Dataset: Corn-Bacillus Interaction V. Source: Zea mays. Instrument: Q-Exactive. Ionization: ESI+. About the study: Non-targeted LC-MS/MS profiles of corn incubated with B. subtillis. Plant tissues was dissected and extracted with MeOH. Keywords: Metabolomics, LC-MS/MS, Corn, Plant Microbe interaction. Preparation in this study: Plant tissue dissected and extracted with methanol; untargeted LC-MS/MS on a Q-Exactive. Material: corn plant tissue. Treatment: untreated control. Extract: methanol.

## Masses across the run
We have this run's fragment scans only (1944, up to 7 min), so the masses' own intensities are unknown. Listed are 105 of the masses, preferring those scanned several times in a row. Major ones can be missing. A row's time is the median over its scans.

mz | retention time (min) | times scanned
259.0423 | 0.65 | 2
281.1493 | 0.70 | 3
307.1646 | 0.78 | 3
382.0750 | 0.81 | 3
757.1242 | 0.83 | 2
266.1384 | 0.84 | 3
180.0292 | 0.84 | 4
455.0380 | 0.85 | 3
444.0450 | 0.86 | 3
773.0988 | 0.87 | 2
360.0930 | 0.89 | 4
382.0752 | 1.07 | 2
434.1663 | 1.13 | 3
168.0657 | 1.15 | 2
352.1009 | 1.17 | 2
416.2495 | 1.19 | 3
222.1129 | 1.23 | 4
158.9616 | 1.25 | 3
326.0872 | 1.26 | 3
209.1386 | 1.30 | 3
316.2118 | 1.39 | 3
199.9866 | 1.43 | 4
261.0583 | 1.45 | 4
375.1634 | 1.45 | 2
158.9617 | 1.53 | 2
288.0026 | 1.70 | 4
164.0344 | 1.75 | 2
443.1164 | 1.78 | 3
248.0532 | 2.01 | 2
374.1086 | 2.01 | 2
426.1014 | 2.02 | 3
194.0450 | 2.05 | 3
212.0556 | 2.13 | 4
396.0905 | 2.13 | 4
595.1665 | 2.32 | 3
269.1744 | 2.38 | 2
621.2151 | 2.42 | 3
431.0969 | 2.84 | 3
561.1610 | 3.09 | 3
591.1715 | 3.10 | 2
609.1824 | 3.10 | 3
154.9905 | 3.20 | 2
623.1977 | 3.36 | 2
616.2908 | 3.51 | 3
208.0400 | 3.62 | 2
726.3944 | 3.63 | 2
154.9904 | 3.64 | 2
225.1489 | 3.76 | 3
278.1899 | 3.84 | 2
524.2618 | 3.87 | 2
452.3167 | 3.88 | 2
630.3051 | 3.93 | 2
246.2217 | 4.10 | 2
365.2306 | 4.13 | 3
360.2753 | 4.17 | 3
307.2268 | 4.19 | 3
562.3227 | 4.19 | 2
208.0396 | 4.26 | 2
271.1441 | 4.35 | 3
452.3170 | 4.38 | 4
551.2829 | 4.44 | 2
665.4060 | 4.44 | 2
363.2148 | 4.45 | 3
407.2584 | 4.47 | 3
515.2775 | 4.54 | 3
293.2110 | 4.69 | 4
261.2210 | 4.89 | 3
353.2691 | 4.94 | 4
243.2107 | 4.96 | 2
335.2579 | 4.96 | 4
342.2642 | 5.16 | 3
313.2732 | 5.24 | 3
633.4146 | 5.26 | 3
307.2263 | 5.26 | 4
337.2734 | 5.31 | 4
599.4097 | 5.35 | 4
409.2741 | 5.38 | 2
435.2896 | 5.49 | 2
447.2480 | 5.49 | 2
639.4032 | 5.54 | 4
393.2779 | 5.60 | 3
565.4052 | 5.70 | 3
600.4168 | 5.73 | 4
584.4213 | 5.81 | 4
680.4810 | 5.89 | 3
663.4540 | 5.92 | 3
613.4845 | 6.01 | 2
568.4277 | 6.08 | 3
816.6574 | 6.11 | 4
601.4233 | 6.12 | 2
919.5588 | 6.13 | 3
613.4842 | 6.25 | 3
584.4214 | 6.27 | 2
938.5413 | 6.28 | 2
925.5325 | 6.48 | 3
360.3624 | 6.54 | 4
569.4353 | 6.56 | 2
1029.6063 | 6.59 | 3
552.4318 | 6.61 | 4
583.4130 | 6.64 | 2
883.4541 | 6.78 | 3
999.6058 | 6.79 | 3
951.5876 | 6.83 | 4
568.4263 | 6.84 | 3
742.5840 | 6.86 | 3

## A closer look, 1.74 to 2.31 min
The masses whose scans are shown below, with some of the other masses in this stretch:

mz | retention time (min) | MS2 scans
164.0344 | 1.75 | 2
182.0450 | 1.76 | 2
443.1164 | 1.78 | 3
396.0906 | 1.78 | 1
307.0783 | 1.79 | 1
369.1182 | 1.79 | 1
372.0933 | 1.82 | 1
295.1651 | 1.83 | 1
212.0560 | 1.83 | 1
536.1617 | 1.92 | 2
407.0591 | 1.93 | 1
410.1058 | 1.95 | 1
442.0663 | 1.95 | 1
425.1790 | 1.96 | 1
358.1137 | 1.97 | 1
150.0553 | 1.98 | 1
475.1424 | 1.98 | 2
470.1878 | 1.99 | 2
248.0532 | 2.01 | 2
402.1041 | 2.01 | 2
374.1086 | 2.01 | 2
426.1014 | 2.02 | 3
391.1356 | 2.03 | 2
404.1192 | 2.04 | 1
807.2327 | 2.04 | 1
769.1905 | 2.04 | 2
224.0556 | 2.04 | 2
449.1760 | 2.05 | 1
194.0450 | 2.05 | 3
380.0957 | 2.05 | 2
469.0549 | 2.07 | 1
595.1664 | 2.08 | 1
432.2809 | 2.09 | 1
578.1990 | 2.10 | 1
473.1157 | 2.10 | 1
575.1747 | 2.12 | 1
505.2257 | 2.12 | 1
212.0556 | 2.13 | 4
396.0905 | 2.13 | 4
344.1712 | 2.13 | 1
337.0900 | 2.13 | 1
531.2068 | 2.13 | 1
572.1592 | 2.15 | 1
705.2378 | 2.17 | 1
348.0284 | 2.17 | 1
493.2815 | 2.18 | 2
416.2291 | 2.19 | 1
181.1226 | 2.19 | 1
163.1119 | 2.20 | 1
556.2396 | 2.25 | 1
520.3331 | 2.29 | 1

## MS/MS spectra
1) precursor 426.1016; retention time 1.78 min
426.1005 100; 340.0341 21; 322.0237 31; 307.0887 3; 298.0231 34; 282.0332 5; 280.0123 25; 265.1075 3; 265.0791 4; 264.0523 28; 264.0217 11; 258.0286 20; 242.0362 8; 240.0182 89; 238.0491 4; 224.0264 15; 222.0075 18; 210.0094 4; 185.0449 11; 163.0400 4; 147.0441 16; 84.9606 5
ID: Best ion formula, uncertain: C16H21NNaO11+. This scan alone may not settle the call.

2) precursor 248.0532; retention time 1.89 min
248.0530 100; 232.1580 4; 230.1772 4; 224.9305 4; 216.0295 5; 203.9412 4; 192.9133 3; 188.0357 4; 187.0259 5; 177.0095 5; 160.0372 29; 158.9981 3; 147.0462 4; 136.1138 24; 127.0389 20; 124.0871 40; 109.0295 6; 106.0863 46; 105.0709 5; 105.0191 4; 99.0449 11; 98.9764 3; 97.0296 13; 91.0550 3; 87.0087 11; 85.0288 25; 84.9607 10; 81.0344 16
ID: Composition C10H11NNaO5+; not identified further. Another ion of the same compound would help confirm this.

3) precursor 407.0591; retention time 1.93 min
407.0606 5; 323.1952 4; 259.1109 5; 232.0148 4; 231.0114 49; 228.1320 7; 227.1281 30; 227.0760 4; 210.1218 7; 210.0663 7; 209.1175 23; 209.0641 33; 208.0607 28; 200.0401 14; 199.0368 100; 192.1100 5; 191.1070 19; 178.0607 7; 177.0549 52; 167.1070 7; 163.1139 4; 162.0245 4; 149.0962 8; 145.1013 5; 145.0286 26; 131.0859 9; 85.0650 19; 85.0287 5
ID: Tentatively 2-Feruloylhydroxycitric acid, COc1cc(C=CC(=O)OC(C(=O)O)C(O)(CC(=O)O)C(=O)O)ccc1O or a related isomer (C16H16O11, [M+Na]+).
Peak assignments: m/z 85.0287 C4H5O2+; m/z 85.0650 C5H9O+; m/z 131.0859 C10H11+; m/z 145.0286 C9H5O2+; m/z 145.1013 C11H13+; m/z 149.0962 C10H13O+; m/z 177.0549 C10H9O3+; m/z 191.1070 C12H15O2+; m/z 199.0368 C10H8NaO3+; m/z 231.0114 C6H8NaO8+; m/z 407.0606 C16H16NaO11+ precursor
Possible structures for C16H16O11 [M+Na]+ (probability): 2-Feruloylhydroxycitric acid, COc1cc(C=CC(=O)OC(C(=O)O)C(O)(CC(=O)O)C(=O)O)ccc1O, p=0.38; something else, p=0.62

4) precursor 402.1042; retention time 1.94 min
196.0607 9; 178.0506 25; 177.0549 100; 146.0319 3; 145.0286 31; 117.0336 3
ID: Appears at about the same time as scan 3, and together they fit one molecule, C16H16O11, as [M+Na]+ there and [M+NH4]+ here. Going by this scan only: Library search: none. Candidate ion formulas, none certain: C16H20NO11+ 0.69. Under C16H20NO11+: fragments: 196.0607 C9H10NO4+, 178.0506 C9H8NO3+, 177.0549 C10H9O3+, 145.0286 C9H5O2+.

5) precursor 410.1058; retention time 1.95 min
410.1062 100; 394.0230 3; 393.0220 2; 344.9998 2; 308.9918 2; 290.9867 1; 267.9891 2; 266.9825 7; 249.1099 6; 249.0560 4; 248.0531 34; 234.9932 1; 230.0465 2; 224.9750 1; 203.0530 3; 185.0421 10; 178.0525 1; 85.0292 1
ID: Ion C16H21NNaO10+, likely [M+Na]+ of C16H21NO10; structure open.
Peak assignments: m/z 185.0421 C6H10NaO5+; m/z 203.0530 C6H12NaO6+; m/z 248.0531 C10H11NNaO5+; m/z 249.1099 C12H18NaO4+; m/z 410.1062 C16H21NNaO10+ precursor
Possible structures for C16H21NO10 [M+Na]+ (probability): COc1ccc2c(c1OC)OC(OC1OC(CO)C(O)C(O)C1O)C(=O)N2, p=0.42; CON1C(=O)C(OC2OC(CO)C(O)C(O)C2O)Oc2cc(CO)ccc21, p=0.03; something else, p=0.55

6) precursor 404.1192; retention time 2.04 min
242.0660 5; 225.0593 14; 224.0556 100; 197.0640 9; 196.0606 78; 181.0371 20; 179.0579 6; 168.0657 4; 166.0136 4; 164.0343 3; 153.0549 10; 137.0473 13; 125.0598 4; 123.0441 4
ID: Tentatively COc1ccc2c(c1OC)OC(OC1OC(CO)C(O)C(O)C1O)C(=O)N2O or a related isomer (C16H21NO11, [M+H]+). Class: Organooxygen compounds.
Peak assignments: m/z 137.0473 C7H7NO2+•; m/z 153.0549 C8H9O3+; m/z 181.0371 C8H7NO4+•; m/z 196.0606 C9H10NO4+; m/z 224.0556 C10H10NO5+; m/z 242.0660 C10H12NO6+

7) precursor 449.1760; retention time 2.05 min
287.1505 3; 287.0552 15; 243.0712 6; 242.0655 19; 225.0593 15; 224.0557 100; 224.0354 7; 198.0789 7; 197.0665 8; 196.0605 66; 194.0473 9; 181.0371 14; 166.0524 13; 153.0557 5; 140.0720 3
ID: Ion C18H29N2O11+, likely [M+NH4]+ of C18H25NO11; structure open.
Peak assignments: m/z 153.0557 C8H9O3+; m/z 166.0524 C11H6N2+•; m/z 181.0371 C8H7NO4+•; m/z 196.0605 C9H10NO4+; m/z 224.0557 C10H10NO5+; m/z 242.0655 C10H12NO6+; m/z 287.0552 C15H11O6+

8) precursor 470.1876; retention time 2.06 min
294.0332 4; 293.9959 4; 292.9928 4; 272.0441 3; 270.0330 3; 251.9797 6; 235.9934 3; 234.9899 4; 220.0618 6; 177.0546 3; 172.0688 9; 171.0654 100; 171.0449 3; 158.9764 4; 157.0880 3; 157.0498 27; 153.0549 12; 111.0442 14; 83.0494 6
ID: Ion C18H32NO13+, likely [M+NH4]+ of C18H28O13; structure open.
Peak assignments: m/z 83.0494 C5H7O+; m/z 111.0442 C6H7O2+; m/z 153.0549 C8H9O3+; m/z 157.0498 C7H9O4+; m/z 171.0654 C8H11O4+; m/z 220.0618 C11H10NO4+

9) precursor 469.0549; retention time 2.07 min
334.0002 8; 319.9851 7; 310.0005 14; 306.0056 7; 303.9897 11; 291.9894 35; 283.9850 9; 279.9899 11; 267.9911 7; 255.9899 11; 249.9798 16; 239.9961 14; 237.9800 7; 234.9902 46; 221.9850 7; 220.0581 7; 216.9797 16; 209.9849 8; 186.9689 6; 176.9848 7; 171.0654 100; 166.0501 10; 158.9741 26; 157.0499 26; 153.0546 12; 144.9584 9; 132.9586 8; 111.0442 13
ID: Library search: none. Candidate ion formulas, none certain: C18H17N2O11S+ 0.12. By mass alone: 111.0442 C6H7O2+.

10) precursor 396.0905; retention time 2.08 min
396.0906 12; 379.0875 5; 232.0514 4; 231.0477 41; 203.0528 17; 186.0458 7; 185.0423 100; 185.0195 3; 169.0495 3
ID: [M+Na]+ of C15H19NO10; probably DIMBOA + O-Hex, COc1ccc2c(c1)OC(OC1OC(CO)C(O)C(O)C1O)C(=O)N2O or a near isomer.
Peak assignments: m/z 185.0423 C6H10NaO5+; m/z 203.0528 C6H12NaO6+; m/z 231.0477 C7H12NaO7+; m/z 396.0906 C15H19NNaO10+ precursor

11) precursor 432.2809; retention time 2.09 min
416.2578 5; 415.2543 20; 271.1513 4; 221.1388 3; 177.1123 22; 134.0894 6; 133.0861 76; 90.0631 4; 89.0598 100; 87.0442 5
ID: [M+NH4]+ of C18H38O10, probably Nonaethylene glycol, OCCOCCOCCOCCOCCOCCOCCOCCOCCO. Class: Organooxygen compounds.
Peak assignments: m/z 87.0442 C4H7O2+; m/z 89.0598 C4H9O2+ (*CCOCCO); m/z 133.0861 C6H13O3+ (*CCOCCOCCO); m/z 177.1123 C8H17O4+ (*CCOCCOCCOCCO); m/z 415.2543 C18H39O10+ (NH3 lost)
Possible structures for C18H38O10 [M+NH4]+ (probability): Nonaethylene glycol, OCCOCCOCCOCCOCCOCCOCCOCCOCCO, p=0.88; something else, p=0.12

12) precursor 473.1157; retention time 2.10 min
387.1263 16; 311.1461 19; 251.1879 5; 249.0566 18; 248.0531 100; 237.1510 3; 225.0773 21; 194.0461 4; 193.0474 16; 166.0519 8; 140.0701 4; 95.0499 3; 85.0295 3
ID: Best ion formula, uncertain: C20H22N2NaO10+. Another ion of the same compound would help confirm this.
Peak assignments: m/z 193.0474 C8H10NaO4+; m/z 225.0773 C12H12NNaO2+•; m/z 248.0531 C10H11NNaO5+

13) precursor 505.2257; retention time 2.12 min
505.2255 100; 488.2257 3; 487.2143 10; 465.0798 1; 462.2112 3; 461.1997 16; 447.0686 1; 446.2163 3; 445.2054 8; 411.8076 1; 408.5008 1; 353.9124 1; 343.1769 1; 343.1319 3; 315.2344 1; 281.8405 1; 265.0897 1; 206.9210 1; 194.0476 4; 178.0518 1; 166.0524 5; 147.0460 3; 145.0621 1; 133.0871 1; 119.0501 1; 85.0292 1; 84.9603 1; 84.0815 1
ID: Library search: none. Candidate ion formulas, none certain: C25H31F2N4O5+ 0.14. Precursor loses H2O to 487.2143, C2H4O2 to 445.2054. By mass alone: 85.0292 C4H5O2+, 84.0815 C5H10N+.

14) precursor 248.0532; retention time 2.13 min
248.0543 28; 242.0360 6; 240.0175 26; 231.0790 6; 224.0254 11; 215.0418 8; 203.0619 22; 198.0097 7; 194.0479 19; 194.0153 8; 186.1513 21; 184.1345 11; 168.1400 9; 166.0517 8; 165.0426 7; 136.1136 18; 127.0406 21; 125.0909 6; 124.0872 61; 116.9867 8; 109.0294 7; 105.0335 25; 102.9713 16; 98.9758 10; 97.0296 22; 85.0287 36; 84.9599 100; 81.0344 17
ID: Best ion formula, uncertain: C10H11NNaO5+. This scan alone may not settle the call. Some main peaks are unassigned, so the spectrum may be mixed.

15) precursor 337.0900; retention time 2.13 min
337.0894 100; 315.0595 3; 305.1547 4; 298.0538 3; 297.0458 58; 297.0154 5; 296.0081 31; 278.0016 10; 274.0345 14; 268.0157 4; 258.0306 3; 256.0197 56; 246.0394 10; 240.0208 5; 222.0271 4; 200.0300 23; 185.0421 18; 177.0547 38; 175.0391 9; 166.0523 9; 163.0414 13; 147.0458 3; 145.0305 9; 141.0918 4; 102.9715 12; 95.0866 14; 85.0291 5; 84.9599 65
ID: Ion C14H18NaO8+, likely [M+Na]+ of C14H18O8; structure open.

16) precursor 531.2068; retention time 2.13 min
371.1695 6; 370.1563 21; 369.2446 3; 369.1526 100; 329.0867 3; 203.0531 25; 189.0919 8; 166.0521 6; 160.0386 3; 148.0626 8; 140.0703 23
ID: Ion C22H36NaO13+, likely [M+Na]+ of C22H36O13; structure open.
Peak assignments: m/z 189.0919 C12H13O2+; m/z 203.0531 C6H12NaO6+; m/z 369.1526 C16H26NaO8+

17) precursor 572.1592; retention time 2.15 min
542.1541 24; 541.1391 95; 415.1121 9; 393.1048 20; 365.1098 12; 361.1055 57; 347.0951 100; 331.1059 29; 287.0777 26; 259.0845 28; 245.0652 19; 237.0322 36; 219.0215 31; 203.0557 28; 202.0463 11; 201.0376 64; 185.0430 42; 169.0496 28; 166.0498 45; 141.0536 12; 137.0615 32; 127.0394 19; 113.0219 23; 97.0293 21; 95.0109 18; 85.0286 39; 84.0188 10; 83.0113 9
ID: Ion C22H31NNaO15+, likely [M+Na]+ of C22H31NO15; structure open. Another ion of the same compound would help confirm this.
Peak assignments: m/z 83.0113 C2H4NaO2+; m/z 85.0286 C4H5O2+; m/z 95.0109 C3H4NaO2+; m/z 97.0293 C5H5O2+; m/z 113.0219 C3H6NaO3+; m/z 127.0394 C6H7O3+; m/z 166.0498 C8H8NO3+; m/z 169.0496 C8H9O4+; m/z 185.0430 C6H10NaO5+; m/z 201.0376 C6H10NaO6+; m/z 202.0463 C8H10O6+•; m/z 203.0557 C8H11O6+; m/z 245.0652 C10H13O7+; m/z 259.0845 C14H13NO4+•; m/z 287.0777 C12H15O8+; m/z 347.0951 C12H20NaO10+; m/z 365.1098 C14H21O11+; m/z 393.1048 C15H21O12+; m/z 541.1391 C21H28NNaO14+•

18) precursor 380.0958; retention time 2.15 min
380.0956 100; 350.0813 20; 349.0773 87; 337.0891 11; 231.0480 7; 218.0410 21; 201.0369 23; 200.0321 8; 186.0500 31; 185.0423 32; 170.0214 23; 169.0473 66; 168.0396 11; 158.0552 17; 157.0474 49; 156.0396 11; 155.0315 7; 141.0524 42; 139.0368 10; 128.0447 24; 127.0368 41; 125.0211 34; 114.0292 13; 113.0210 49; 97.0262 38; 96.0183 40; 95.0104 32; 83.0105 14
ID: Ion C15H19NNaO9+, likely [M+Na]+ of C15H19NO9; structure open.
Peak assignments: m/z 83.0105 C2H4NaO2+; m/z 95.0104 C3H4NaO2+; m/z 97.0262 C3H6NaO2+; m/z 113.0210 C3H6NaO3+; m/z 125.0211 C4H6NaO3+; m/z 127.0368 C4H8NaO3+; m/z 139.0368 C5H8NaO3+; m/z 141.0524 C5H10NaO3+; m/z 155.0315 C5H8NaO4+; m/z 157.0474 C5H10NaO4+; m/z 169.0473 C6H10NaO4+; m/z 170.0214 C8H5NNaO2+; m/z 185.0423 C6H10NaO5+; m/z 200.0321 C9H7NNaO3+; m/z 201.0369 C6H10NaO6+; m/z 231.0480 C7H12NaO7+; m/z 337.0891 C14H18NaO8+ (HNCO lost); m/z 349.0773 C14H16NNaO8+•; m/z 380.0956 C15H19NNaO9+ precursor
Possible structures for C15H19NO9 [M+Na]+ (probability): CON1C(=O)C(OC2OC(CO)C(O)C(O)C2O)Oc2ccccc21, p=0.45; something else, p=0.55

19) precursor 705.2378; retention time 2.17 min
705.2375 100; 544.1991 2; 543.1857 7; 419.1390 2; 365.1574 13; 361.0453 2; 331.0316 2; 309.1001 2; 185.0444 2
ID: Ion C32H42NaO16+, likely [M+Na]+ of C32H42O16; structure open.
Peak assignments: m/z 185.0444 C8H9O5+; m/z 331.0316 C12H11O11+; m/z 365.1574 C17H26NaO7+; m/z 419.1390 C14H27O14+; m/z 705.2375 C32H42NaO16+ precursor

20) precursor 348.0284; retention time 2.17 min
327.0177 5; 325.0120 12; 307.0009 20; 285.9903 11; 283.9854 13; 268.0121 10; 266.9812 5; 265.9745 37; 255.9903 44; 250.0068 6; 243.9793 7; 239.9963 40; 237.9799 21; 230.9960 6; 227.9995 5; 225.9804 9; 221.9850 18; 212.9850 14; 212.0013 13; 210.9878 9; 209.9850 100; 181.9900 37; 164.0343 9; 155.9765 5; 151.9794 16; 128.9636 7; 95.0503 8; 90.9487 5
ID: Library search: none. Candidate ion formulas, none certain: C14H10N3O6S+ 0.69. The first would be C14H9N3O6S as [M+H]+. Under C14H10N3O6S+: assigned ions: 307.0009 C12H7N2O6S+, 255.9903 C9H6NO6S+, 239.9963 C9H6NO5S+, 230.9960 C8H7O6S+, 212.9850 C8H5O5S+, 212.0013 C8H6NO4S+, 181.9900 C7H4NO3S+, 164.0343 C8H6NO3+, 128.9636 C4HO3S+.

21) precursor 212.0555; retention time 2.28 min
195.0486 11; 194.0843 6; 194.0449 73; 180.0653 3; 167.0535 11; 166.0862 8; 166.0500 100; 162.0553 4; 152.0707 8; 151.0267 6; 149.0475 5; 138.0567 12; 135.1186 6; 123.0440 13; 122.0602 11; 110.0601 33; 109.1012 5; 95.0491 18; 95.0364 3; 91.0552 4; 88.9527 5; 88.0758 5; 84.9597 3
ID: Tentatively DIMBOA, COc1ccc2c(c1)OC(O)C(=O)N2O or a related isomer (C9H9NO5, [M+H]+). Class: Benzoxazines.
Peak assignments: m/z 95.0491 C6H7O+; m/z 110.0601 C6H8NO+; m/z 122.0602 C7H8NO+ (C2H2O4 lost); m/z 123.0440 C7H7O2+ (C2H3NO3 lost); m/z 166.0500 C8H8NO3+ (CH2O2 lost); m/z 194.0449 C9H8NO4+ (H2O lost)
Possible structures for C9H9NO5 [M+H]+ (probability): DIMBOA, COc1ccc2c(c1)OC(O)C(=O)N2O, p=0.39; N-hydroxy-N-(2-hydroxy-4-methoxyphenyl)-2-oxoacetamide, COc1ccc(N(O)C(=O)C=O)c(O)c1, p=0.05; 4-hydroxy-7-methoxy-4-oxido-1,4-benzoxazin-4-ium-2-ol, COc1ccc2c(c1)OC(O)=C[N+]2([O-])O, p=0.04; something else, p=0.52

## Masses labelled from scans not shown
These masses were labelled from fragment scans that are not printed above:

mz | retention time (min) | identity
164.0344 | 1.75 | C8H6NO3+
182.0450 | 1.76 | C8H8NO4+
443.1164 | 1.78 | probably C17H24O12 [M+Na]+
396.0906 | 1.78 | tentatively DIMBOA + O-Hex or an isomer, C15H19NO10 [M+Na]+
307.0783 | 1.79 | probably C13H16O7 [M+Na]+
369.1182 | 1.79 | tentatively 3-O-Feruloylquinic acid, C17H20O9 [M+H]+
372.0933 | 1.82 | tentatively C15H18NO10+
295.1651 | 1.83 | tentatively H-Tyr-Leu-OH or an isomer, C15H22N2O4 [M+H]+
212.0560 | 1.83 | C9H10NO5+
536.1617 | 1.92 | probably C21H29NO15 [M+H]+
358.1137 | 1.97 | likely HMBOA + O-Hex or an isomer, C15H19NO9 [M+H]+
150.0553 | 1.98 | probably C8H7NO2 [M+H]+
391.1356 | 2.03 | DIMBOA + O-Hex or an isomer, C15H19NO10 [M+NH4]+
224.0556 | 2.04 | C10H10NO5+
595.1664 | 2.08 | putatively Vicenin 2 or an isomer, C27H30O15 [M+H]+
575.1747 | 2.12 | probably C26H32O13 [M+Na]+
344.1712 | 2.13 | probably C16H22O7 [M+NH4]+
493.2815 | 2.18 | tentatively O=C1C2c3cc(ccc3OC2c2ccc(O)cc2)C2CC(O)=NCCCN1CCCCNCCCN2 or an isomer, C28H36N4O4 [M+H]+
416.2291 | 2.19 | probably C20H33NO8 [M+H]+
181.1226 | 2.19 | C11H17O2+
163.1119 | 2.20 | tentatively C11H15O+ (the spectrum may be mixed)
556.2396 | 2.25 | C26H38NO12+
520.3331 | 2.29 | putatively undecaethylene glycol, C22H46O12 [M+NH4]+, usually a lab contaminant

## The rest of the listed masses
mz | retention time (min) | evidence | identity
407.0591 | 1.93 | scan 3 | tentatively 2-Feruloylhydroxycitric acid or an isomer, C16H16O11 [M+Na]+
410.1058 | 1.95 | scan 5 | probably C16H21NO10 [M+Na]+
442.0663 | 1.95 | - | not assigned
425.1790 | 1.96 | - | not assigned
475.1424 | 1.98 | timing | probably [M+Na]+ of the molecule that gives 470.1878 (C18H28O13)
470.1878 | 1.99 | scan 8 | probably C18H28O13 [M+NH4]+
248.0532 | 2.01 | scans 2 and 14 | probably C10H11NNaO5+
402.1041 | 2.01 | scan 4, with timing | probably [M+NH4]+ of the molecule that gives 407.0591 (tentatively 2-Feruloylhydroxycitric acid or an isomer)
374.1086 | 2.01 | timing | probably [M+H]+ of the molecule that gives 391.1356 (DIMBOA + O-Hex or an isomer)
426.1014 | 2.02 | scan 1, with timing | probably [M+Na]+ of the molecule that gives 404.1192 (C16H21NO11)
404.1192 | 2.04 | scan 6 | tentatively COc1ccc2c(c1OC)OC(OC1OC(CO)C(O)C(O)C1O)C(=O)N2O or an isomer, C16H21NO11 [M+H]+
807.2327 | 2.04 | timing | probably [2M+H]+ of the molecule that gives 404.1192 (C16H21NO11)
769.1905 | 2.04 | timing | probably [2M+Na]+ of the molecule that gives 391.1356 (DIMBOA + O-Hex or an isomer)
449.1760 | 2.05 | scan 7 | probably C18H25NO11 [M+NH4]+
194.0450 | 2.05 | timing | probably [M+H-H2O]+ of the molecule that gives 212.0556 (tentatively DIMBOA or an isomer)
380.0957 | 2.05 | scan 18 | probably C15H19NO9 [M+Na]+
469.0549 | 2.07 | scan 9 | not assigned
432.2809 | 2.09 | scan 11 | likely Nonaethylene glycol, C18H38O10 [M+NH4]+, usually a lab contaminant
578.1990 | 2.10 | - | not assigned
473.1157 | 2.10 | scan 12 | tentatively C20H22N2NaO10+
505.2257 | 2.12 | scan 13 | not assigned
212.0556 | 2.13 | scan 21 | tentatively DIMBOA or an isomer, C9H9NO5 [M+H]+
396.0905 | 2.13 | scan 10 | likely DIMBOA + O-Hex or an isomer, C15H19NO10 [M+Na]+
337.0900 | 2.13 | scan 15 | probably C14H18O8 [M+Na]+
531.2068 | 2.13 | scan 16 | probably C22H36O13 [M+Na]+
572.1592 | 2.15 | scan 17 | probably C22H31NO15 [M+Na]+
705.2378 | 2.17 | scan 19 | probably C32H42O16 [M+Na]+
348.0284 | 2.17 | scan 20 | not assigned

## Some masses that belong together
- At 1.93 min, 2 masses probably come from one molecule, tentatively 2-Feruloylhydroxycitric acid or an isomer (C16H16O11): 407.0591 [M+Na]+ and 402.1041 [M+NH4]+.
- At 1.99 min, 2 masses probably come from one molecule, C18H28O13: 470.1878 [M+NH4]+ and 475.1424 [M+Na]+.
- At 2.03 min, 3 masses probably come from one molecule, DIMBOA + O-Hex or an isomer (C15H19NO10): 391.1356 [M+NH4]+, 374.1086 [M+H]+ and 769.1905 [2M+Na]+.
- At 2.04 min, 3 masses probably come from one molecule, tentatively COc1ccc2c(c1OC)OC(OC1OC(CO)C(O)C(O)C1O)C(=O)N2O or an isomer (C16H21NO11): 404.1192 [M+H]+, 426.1014 [M+Na]+ and 807.2327 [2M+H]+.
- At 2.13 min, 2 masses probably come from one molecule, tentatively DIMBOA or an isomer (C9H9NO5): 212.0556 [M+H]+ and 194.0450 [M+H-H2O]+.